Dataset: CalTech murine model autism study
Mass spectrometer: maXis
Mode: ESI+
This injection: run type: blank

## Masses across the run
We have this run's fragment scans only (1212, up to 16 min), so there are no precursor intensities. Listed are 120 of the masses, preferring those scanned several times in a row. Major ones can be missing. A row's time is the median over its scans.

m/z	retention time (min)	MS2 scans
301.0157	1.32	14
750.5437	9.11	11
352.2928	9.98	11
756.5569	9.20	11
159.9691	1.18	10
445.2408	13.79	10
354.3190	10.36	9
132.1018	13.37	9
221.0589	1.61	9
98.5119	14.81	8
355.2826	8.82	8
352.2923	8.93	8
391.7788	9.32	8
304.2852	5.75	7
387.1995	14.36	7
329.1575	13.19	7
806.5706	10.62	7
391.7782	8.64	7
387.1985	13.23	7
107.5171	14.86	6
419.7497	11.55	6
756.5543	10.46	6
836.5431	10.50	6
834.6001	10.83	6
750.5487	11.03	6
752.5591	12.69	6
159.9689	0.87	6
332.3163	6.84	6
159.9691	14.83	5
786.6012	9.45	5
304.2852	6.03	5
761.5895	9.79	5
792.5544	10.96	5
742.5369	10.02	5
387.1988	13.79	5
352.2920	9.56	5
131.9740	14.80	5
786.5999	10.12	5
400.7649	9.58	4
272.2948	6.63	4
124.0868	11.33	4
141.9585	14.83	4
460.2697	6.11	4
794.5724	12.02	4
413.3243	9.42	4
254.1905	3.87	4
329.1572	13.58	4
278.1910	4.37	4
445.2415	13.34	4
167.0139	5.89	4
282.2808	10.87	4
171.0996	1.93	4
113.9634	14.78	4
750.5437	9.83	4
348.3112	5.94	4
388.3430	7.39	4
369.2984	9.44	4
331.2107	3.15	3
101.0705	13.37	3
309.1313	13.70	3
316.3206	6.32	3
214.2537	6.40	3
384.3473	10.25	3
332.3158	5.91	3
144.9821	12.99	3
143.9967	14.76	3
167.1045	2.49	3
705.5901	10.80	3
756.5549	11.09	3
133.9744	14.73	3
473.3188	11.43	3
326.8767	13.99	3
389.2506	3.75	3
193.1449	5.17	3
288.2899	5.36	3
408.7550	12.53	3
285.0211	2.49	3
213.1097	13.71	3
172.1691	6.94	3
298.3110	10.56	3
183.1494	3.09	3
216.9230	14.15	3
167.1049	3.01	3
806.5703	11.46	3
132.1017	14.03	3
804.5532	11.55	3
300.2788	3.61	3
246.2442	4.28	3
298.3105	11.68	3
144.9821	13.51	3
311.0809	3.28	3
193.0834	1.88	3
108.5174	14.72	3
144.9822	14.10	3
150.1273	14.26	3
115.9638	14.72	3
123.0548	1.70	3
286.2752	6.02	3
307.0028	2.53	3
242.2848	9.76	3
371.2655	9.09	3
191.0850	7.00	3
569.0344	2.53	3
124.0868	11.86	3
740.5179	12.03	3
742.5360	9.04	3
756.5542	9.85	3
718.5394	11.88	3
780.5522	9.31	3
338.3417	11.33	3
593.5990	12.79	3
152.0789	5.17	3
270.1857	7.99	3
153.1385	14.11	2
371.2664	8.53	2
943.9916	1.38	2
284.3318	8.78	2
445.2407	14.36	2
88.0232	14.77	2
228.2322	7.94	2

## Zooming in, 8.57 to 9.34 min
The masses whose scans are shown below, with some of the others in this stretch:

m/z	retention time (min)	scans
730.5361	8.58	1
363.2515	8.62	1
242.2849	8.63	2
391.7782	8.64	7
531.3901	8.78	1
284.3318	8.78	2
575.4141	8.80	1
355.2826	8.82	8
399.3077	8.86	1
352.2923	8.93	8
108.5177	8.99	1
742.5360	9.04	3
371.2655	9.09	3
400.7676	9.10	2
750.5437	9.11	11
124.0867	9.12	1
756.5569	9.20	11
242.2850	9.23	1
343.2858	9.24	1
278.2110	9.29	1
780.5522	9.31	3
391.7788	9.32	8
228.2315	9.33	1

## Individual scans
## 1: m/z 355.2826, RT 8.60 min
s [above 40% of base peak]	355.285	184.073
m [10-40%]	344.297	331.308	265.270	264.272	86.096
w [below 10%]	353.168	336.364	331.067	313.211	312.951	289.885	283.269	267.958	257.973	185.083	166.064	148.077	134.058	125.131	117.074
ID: Unassigned.

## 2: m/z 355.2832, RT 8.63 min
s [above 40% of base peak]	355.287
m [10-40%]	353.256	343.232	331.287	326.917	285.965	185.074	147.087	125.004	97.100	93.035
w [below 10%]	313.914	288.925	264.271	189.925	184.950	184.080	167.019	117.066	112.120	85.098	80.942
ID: Composition C21H39O4+; not identified further. A better scan would help confirm this.

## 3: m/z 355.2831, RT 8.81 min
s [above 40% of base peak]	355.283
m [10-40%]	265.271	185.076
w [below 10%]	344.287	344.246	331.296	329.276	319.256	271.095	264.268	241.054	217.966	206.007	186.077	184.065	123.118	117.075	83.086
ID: Composition C21H39O4+; not identified further. A better scan would help confirm this.

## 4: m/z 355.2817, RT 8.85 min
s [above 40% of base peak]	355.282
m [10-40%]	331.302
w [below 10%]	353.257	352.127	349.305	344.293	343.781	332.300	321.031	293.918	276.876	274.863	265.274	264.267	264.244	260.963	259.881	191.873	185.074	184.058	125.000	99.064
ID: Tentative composition C21H39O4+. A better scan would help confirm this.

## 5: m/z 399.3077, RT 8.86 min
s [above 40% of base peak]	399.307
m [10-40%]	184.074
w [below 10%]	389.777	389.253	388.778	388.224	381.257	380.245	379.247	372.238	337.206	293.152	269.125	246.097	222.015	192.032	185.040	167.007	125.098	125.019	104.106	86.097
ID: Not annotated.

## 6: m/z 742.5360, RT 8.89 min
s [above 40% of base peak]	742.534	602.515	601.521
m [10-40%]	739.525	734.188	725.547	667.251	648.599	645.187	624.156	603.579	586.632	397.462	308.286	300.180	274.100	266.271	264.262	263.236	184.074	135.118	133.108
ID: Composition C41H77NO8P+; not identified further.

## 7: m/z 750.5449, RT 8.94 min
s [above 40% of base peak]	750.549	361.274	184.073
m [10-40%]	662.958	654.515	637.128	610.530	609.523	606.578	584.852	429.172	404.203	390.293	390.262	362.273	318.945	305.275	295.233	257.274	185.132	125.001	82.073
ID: Tentative composition C43H77NO7P+.

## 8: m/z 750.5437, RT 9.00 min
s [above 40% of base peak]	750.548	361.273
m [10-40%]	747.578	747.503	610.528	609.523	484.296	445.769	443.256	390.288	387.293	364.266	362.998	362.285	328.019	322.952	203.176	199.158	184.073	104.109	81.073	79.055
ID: Tentative composition C43H77NO7P+.

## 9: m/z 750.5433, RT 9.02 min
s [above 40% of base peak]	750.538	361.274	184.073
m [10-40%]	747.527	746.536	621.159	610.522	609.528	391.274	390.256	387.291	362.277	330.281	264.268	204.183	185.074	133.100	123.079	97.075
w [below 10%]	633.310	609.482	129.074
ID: Tentative composition C43H77NO7P+. (p = 0.75). Class: Glycerophospholipids.
Peak formulas, by exact mass:
m/z 123.079 C8H11O+
m/z 133.100 C10H13+
m/z 184.073 C5H15NO4P+
m/z 264.268 C18H34N+
m/z 330.281 C22H36NO+
m/z 361.274 C23H37O3+
m/z 609.528 C41H69O3+
m/z 750.538 precursor

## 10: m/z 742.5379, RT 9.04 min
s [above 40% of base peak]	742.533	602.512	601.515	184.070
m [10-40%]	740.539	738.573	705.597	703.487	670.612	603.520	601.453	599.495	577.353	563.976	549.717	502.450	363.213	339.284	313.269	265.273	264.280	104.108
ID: Composition C41H77NO8P+; not identified further.

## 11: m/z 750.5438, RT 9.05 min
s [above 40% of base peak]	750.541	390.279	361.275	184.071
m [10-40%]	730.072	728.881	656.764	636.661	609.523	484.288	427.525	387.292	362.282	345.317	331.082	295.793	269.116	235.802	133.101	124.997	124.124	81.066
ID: Composition C43H77NO7P+; not identified further.

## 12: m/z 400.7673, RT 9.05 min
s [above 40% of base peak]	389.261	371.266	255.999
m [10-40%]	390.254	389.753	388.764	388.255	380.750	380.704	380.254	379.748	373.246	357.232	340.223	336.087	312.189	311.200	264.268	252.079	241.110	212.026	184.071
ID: Not annotated.

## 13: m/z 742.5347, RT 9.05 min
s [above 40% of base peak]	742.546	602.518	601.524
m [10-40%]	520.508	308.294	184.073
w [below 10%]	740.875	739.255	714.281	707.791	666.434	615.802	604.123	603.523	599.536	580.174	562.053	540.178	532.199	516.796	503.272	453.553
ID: Tentative composition C41H77NO8P+. (p = 0.75). Class: Glycerophospholipids.
Peak formulas, by exact mass:
m/z 184.073 C5H15NO4P+
m/z 308.294 C20H38NO+
m/z 503.272 C25H44O8P+
m/z 520.508 C34H66NO2+
m/z 599.536 C40H71O3+

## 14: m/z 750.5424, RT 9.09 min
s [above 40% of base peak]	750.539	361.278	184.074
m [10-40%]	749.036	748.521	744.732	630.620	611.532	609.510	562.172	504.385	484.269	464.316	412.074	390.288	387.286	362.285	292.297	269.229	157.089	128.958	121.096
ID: Tentative composition C43H77NO7P+.

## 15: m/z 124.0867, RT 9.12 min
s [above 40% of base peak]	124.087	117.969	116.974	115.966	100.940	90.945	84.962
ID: Likely formula C6H9N3 ([M+H]+, ion C6H10N3+).

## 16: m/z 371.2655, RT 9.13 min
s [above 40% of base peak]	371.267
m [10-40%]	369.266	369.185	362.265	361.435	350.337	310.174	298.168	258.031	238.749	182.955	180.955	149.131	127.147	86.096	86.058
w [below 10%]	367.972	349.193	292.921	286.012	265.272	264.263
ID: Unassigned.

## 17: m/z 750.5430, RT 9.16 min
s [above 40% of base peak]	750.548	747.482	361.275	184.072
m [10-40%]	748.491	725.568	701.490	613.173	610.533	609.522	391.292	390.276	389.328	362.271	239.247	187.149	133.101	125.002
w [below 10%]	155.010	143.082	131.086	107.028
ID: Tentative composition C43H77NO7P+. (p = 0.86). Class: Glycerophospholipids.
Peak formulas, by exact mass:
m/z 131.086 C10H11+
m/z 133.101 C10H13+
m/z 155.010 C3H8O5P+
m/z 184.072 C5H15NO4P+
m/z 187.149 C14H19+
m/z 362.271 C22H36NO3+
m/z 609.522 C41H69O3+
m/z 610.533 C37H73NO3P+
m/z 701.490 C42H70O6P+
m/z 750.548 precursor

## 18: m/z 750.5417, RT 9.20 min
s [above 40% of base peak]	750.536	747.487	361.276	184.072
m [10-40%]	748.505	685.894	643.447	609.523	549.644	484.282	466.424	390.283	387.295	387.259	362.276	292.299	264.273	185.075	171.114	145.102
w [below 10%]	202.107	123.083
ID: Composition C43H77NO7P+; not identified further. (p = 0.97). Class: Glycerophospholipids.
Peak formulas, by exact mass:
m/z 184.072 C5H15NO4P+
m/z 202.107 C9H16NO4+
m/z 292.299 C20H38N+
m/z 466.424 C29H56NO3+
m/z 484.282 C25H43NO6P+
m/z 609.523 C41H69O3+
m/z 750.536 precursor

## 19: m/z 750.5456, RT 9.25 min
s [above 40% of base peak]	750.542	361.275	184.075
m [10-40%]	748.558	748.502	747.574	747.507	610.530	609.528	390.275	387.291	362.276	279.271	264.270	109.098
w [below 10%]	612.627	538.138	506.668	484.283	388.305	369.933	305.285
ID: Tentative composition C43H77NO7P+. (p = 0.58). Class: Glycerophospholipids.
Peak formulas, by exact mass:
m/z 184.075 C12H10NO+
m/z 264.270 C18H34N+
m/z 305.285 C21H37O+
m/z 361.275 C23H37O3+
m/z 484.283 C25H43NO6P+
m/z 610.530 C37H73NO3P+
m/z 750.542 precursor

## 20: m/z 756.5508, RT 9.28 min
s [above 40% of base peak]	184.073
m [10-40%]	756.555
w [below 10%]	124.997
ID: Level 3: PC 34:3 | C42H78NO8P | [M+H]+. Only the total of carbons and double bonds is known.
Peak formulas, by exact mass:
m/z 184.073 C5H15NO4P+
m/z 756.555 precursor

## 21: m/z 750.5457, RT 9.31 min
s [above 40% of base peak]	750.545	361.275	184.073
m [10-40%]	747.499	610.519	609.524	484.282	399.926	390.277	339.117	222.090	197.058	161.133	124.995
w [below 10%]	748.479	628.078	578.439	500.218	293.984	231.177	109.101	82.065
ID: Tentative composition C43H77NO7P+. (p = 0.58).
Peak formulas, by exact mass:
m/z 82.065 C5H8N+
m/z 109.101 C8H13+
m/z 161.133 C12H17+
m/z 184.073 C5H15NO4P+
m/z 197.058 C6H14O5P+
m/z 361.275 C23H37O3+
m/z 484.282 C25H43NO6P+
m/z 609.524 C41H69O3+
m/z 750.545 precursor

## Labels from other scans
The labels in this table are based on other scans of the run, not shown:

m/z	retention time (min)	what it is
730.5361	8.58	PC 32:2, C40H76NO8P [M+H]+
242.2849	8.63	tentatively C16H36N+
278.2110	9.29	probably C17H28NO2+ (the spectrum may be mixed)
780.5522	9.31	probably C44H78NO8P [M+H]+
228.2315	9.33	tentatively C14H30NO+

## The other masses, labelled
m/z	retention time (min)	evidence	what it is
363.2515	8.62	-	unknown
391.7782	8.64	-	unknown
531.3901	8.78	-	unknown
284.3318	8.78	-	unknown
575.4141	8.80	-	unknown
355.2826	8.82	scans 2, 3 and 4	probably C21H39O4+
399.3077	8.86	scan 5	unknown
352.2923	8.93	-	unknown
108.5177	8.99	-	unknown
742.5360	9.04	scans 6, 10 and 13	probably C41H77NO8P+
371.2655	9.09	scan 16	unknown
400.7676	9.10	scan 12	unknown
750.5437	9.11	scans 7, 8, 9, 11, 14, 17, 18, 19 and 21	tentatively C43H77NO7P+
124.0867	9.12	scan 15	probably C6H9N3 [M+H]+
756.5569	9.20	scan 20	PC 34:3, C42H78NO8P [M+H]+
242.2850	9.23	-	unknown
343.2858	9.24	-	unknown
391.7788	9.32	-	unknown